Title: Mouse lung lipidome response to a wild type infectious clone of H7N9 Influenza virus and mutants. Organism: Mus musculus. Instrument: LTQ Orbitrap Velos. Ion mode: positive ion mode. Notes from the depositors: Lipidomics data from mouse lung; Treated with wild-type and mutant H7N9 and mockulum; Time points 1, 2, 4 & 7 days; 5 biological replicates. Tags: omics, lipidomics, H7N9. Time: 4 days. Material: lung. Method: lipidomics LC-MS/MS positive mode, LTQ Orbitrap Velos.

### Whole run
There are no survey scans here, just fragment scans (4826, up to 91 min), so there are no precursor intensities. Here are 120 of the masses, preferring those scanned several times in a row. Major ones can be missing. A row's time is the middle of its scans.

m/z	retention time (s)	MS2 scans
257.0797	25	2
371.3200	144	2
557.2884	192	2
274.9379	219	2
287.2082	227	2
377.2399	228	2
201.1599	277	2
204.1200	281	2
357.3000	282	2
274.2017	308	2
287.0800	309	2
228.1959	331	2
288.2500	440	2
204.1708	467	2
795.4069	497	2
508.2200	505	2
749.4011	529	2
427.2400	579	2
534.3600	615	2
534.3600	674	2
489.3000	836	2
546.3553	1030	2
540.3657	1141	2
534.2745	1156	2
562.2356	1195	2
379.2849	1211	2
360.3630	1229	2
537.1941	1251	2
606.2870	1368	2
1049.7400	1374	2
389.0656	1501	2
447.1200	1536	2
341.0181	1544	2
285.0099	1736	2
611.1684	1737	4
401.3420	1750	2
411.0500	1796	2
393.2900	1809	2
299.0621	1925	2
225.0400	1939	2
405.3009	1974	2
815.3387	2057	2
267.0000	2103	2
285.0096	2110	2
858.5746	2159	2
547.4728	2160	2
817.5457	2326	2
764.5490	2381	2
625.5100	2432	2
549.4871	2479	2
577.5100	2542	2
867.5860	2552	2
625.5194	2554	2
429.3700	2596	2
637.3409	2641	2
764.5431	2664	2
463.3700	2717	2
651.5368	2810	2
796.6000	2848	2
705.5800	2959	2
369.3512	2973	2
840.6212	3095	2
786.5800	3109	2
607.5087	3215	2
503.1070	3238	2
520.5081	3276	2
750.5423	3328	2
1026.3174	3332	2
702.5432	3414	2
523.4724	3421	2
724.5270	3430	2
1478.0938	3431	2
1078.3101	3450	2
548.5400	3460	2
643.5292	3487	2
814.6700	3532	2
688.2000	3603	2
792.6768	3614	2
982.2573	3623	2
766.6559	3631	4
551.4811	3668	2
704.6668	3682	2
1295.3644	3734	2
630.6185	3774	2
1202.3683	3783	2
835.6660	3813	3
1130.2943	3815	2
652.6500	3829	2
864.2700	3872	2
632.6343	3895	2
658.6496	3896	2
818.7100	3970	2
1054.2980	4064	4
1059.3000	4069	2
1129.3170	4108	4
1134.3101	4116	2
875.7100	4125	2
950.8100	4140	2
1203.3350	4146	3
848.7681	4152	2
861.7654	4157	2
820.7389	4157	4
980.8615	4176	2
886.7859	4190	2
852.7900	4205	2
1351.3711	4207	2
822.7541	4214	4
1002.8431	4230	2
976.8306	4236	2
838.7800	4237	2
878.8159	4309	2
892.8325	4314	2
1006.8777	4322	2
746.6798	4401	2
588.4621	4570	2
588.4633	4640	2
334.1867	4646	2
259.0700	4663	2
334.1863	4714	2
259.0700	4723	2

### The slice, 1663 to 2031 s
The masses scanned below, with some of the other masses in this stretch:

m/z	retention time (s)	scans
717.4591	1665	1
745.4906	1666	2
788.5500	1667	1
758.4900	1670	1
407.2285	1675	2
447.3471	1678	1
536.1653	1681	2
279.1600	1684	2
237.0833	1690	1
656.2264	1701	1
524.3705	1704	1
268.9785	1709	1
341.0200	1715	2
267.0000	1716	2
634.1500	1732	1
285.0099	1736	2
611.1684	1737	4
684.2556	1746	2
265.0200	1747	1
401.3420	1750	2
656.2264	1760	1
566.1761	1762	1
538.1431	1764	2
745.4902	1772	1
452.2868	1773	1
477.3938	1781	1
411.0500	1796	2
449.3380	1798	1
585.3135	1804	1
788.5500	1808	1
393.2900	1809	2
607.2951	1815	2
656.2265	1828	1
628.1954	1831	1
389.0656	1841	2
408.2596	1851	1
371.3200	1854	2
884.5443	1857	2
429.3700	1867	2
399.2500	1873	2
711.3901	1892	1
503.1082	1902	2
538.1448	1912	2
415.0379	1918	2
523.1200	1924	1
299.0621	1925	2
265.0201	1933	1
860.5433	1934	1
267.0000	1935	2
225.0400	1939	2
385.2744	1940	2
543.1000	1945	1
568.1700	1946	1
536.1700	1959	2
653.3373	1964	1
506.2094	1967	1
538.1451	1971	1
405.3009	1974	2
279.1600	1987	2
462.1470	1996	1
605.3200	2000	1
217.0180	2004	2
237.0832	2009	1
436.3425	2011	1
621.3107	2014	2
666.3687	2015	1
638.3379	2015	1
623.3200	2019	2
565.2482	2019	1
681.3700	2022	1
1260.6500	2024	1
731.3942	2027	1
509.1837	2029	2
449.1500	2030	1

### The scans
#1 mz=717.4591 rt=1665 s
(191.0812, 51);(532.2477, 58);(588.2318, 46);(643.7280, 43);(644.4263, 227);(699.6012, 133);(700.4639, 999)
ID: Best ion formula, uncertain: C42H61N4O6+. A better scan would help confirm this. Much of the strong signal is not assigned to this ion.

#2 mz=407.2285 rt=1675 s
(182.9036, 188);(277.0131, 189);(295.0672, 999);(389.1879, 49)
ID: Ion formula C20H39O4S2+; adduct and structure open. A better scan would help confirm this. Much of the strong signal is not assigned to this ion.

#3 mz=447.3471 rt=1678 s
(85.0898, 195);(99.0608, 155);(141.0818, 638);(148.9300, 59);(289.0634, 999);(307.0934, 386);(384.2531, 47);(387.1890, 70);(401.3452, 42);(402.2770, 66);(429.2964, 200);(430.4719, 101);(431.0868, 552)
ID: Best ion formula, uncertain: C28H47O4+. This ion alone may not settle the call. Much of the strong signal is not assigned to this ion.

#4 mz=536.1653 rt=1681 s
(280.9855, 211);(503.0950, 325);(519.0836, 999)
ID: Likely siloxane background ion. A better scan would help confirm this. (p = 0.93)

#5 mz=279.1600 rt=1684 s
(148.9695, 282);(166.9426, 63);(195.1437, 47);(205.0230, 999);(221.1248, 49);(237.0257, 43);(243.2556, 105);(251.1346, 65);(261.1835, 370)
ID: Best ion formula, uncertain: C16H23O4+. A better scan would help confirm this. Much of the strong signal is not assigned to this ion.

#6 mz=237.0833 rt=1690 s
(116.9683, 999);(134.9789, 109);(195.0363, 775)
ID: Likely inorganic or metal-containing ion. (p = 0.93)

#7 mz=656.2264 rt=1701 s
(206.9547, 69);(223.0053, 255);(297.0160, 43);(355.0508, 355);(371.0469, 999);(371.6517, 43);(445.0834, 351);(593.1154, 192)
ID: Likely siloxane background ion. A better scan would help confirm this. (p = 0.93)

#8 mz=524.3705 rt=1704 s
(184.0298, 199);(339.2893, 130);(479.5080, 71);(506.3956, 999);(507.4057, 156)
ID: Best ion formula, uncertain: C26H55NO7P+. A better scan would help confirm this. Much of the strong signal is not assigned to this ion.

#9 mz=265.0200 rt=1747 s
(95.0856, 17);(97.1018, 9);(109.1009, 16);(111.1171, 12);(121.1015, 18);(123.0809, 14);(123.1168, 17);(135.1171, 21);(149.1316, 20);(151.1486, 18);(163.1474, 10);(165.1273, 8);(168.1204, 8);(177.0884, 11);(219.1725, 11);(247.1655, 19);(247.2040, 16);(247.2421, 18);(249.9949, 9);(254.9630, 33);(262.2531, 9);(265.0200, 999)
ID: No confident match or formula.

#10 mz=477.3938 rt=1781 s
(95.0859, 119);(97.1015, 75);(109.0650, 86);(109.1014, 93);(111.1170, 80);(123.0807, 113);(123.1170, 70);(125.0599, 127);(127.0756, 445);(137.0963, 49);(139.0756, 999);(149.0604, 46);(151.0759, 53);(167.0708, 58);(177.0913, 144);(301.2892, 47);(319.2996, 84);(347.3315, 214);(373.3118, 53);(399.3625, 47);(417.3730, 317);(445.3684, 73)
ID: Ion formula C30H53O4+; adduct and structure open. (p = 0.99).
Peaks: 95.0859 C7H11+; 97.1015 C7H13+; 109.0650 C7H9O+; 109.1014 C8H13+; 111.1170 C8H15+; 123.0807 C8H11O+; 123.1170 C9H15+; 125.0599 C7H9O2+; 127.0756 C7H11O2+; 137.0963 C9H13O+; 139.0756 C8H11O2+; 149.0604 C9H9O2+; 151.0759 C9H11O2+; 167.0708 C9H11O3+; 177.0913 C11H13O2+; 301.2892 C22H37+; 319.2996 C22H39O+; 347.3315 C24H43O+; 373.3118 C25H41O2+; 399.3625 C28H47O+ (C2H6O3 lost); 417.3730 C28H49O2+ (C2H4O2 lost); 445.3684 C29H49O3+ (CH4O lost)

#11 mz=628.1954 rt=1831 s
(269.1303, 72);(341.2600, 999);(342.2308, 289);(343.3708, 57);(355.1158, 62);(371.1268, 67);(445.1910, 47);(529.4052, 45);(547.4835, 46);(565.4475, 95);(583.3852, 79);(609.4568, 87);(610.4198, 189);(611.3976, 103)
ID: Ranked ion formulas (unconfirmed): C30H34N3O10S+ 0.08.

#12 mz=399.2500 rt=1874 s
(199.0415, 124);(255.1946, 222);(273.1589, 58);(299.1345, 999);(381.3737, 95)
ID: Ion formula C18H40O7P+; adduct and structure open. A better scan would help confirm this. Much of the strong signal is not assigned to this ion.

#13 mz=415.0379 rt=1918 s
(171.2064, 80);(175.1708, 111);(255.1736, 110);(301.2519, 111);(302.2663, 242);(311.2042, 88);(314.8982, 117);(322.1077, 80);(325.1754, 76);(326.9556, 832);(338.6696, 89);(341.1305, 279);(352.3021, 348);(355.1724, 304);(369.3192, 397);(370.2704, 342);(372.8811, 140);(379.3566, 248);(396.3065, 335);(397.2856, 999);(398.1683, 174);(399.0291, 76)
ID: Likely inorganic or metal-containing ion. A better scan would help confirm this. (p = 0.78)

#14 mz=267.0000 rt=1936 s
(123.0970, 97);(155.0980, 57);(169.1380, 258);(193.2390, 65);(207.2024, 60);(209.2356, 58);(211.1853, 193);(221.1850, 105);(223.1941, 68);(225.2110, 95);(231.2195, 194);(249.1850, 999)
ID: Likely inorganic or metal-containing ion. A better scan would help confirm this. (p = 0.78)

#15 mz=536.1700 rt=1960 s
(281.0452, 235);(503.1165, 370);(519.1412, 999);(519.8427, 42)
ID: Likely siloxane background ion. A better scan would help confirm this. (p = 0.93)

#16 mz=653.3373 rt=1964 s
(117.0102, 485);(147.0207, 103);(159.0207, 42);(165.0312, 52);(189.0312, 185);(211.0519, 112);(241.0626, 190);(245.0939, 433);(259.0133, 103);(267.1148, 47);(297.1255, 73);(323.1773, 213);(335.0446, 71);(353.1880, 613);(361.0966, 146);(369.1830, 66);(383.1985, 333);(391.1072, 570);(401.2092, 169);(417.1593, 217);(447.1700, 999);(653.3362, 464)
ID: Best ion formula, uncertain: C34H55O8P2+. (p = 0.57).
Peaks: 147.0207 C5H8O3P+; 159.0207 C6H8O3P+; 165.0312 C5H10O4P+; 189.0312 C7H10O4P+; 211.0519 C10H12O3P+; 241.0626 C11H14O4P+; 245.0939 C11H18O4P+; 259.0133 C6H13O7P2+; 267.1148 C14H20O3P+; 297.1255 C15H22O4P+; 323.1773 C18H28O3P+; 335.0446 C12H17O7P2+; 353.1880 C19H30O4P+; 361.0966 C15H23O6P2+; 369.1830 C19H30O5P+; 383.1985 C20H32O5P+; 391.1072 C16H25O7P2+; 417.1593 C19H31O6P2+; 447.1700 C20H33O7P2+; 653.3362 precursor

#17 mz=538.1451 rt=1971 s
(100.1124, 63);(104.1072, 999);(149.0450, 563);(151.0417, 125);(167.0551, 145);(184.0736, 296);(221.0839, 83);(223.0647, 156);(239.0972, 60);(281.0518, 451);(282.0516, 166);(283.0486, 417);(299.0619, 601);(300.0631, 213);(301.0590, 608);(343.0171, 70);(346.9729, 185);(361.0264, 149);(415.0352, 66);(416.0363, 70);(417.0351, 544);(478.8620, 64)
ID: Low-mass fragments fit 104.1072 C5H14NO+, 100.1124 C6H14N+.

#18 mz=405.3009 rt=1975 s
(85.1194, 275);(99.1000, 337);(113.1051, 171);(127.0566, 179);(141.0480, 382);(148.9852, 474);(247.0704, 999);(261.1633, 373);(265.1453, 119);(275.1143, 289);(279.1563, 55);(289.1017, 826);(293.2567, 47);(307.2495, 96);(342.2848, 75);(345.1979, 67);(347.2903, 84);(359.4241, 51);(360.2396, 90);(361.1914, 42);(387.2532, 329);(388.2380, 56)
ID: Best ion formula, uncertain: C25H41O4+. A better scan would help confirm this. Much of the strong signal is not assigned to this ion.

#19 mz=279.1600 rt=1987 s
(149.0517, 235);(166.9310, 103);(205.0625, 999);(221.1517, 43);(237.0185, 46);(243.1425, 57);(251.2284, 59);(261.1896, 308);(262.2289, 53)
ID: Ion formula C16H23O4+; adduct and structure open. A better scan would help confirm this. Much of the strong signal is not assigned to this ion.

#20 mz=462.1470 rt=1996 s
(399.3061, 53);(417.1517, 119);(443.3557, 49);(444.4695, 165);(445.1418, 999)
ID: Likely siloxane background ion. A better scan would help confirm this. (p = 0.93)

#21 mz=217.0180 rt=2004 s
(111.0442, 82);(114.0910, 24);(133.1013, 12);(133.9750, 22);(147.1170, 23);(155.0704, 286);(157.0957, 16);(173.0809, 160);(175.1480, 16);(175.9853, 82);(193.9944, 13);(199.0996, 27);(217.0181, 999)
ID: Low-mass fragments fit 111.0442 C6H7O2+.

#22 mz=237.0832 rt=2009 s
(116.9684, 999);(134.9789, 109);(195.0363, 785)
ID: Likely inorganic or metal-containing ion. (p = 0.93)

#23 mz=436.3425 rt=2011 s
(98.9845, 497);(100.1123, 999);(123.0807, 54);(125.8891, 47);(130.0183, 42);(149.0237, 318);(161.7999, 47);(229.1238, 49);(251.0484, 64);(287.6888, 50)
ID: Low-mass fragments fit 123.0807 C8H11O+, 100.1123 C6H14N+.

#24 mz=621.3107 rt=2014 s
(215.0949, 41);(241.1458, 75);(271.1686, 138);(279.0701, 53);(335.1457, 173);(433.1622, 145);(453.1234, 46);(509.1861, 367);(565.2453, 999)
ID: Ion formula C33H51O7P2+; adduct and structure open. A better scan would help confirm this.

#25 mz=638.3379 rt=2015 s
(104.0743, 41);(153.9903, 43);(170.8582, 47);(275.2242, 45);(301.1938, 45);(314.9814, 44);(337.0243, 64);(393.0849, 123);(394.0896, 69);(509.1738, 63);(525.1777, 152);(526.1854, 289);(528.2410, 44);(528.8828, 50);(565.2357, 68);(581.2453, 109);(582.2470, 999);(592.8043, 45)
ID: Best ion formula, uncertain: C33H54NO7P2+. This ion alone may not settle the call. Much of the strong signal is not assigned to this ion.

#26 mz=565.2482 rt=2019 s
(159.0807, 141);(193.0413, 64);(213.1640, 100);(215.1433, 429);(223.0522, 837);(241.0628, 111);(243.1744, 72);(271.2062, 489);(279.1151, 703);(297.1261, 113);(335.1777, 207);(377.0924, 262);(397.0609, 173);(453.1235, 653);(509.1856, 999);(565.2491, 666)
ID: Best ion formula, uncertain: C29H43O7P2+. (p = 0.58).
Peaks: 159.0807 C11H11O+; 213.1640 C16H21+; 215.1433 C15H19O+; 223.0522 C11H12O3P+; 241.0628 C11H14O4P+; 243.1744 C17H23O+; 271.2062 C19H27O+; 279.1151 C15H20O3P+; 297.1261 C15H22O4P+; 335.1777 C19H28O3P+; 377.0924 C15H23O7P2+; 397.0609 C17H19O7P2+; 453.1235 C21H27O7P2+; 509.1856 C25H35O7P2+ (C4H8 lost); 565.2491 precursor

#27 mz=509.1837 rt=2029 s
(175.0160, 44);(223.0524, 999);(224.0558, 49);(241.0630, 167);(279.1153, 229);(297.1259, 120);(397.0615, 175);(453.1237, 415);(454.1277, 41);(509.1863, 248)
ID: Likely metal adduct ion. (p = 0.66)

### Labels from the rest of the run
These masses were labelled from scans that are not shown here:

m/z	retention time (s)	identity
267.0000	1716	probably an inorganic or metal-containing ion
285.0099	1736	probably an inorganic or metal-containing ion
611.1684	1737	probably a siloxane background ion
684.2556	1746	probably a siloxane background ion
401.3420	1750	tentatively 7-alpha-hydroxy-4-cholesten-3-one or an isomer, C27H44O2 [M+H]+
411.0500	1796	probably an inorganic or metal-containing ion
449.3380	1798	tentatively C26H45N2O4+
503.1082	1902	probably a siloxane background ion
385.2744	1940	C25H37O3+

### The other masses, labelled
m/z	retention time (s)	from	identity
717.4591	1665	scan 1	tentatively C42H61N4O6+ (the spectrum may be mixed)
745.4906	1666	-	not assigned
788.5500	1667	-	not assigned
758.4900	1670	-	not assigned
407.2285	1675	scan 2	probably C20H39O4S2+ (the spectrum may be mixed)
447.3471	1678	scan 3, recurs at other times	tentatively C28H47O4+ (the spectrum may be mixed) (perhaps background, or a peak's tail)
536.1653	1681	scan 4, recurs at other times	probably a siloxane background ion (perhaps background, or a peak's tail)
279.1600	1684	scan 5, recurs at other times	tentatively C16H23O4+ (the spectrum may be mixed) (perhaps background, or a peak's tail)
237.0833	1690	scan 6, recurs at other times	probably an inorganic or metal-containing ion (perhaps background, or a peak's tail)
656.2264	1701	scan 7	probably a siloxane background ion
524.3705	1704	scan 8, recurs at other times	tentatively C26H55NO7P+ (the spectrum may be mixed) (perhaps background, or a peak's tail)
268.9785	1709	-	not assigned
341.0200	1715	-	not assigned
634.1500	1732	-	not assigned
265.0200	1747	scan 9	not assigned
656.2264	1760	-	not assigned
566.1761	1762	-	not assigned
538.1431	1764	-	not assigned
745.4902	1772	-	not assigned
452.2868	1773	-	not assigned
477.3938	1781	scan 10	C30H53O4+
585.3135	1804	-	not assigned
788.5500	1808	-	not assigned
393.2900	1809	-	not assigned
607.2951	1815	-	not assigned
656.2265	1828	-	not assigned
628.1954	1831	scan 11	not assigned
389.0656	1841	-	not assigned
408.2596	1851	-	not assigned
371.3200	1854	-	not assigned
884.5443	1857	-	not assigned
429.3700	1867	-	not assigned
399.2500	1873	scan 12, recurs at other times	probably C18H40O7P+ (the spectrum may be mixed) (perhaps background, or a peak's tail)
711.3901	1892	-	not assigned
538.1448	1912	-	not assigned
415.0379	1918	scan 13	probably an inorganic or metal-containing ion
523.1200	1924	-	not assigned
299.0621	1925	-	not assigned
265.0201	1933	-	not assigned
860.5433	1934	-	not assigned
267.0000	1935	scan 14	probably an inorganic or metal-containing ion
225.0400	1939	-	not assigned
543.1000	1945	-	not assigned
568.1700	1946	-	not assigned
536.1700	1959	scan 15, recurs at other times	probably a siloxane background ion (perhaps background, or a peak's tail)
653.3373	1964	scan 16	tentatively C34H55O8P2+
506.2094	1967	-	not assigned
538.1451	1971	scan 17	not assigned
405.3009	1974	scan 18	tentatively C25H41O4+ (the spectrum may be mixed)
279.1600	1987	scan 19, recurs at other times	probably C16H23O4+ (the spectrum may be mixed) (perhaps background, or a peak's tail)
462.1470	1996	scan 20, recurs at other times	probably a siloxane background ion (perhaps background, or a peak's tail)
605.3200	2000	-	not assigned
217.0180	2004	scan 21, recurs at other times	not assigned (perhaps background, or a peak's tail)
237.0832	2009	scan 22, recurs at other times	probably an inorganic or metal-containing ion (perhaps background, or a peak's tail)
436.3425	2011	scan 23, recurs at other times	not assigned (perhaps background, or a peak's tail)
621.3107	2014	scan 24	probably C33H51O7P2+
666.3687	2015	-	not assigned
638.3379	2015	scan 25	tentatively C33H54NO7P2+ (the spectrum may be mixed)
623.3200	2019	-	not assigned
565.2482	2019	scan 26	tentatively C29H43O7P2+
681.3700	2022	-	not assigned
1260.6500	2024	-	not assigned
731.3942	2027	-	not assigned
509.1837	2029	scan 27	probably a metal adduct ion
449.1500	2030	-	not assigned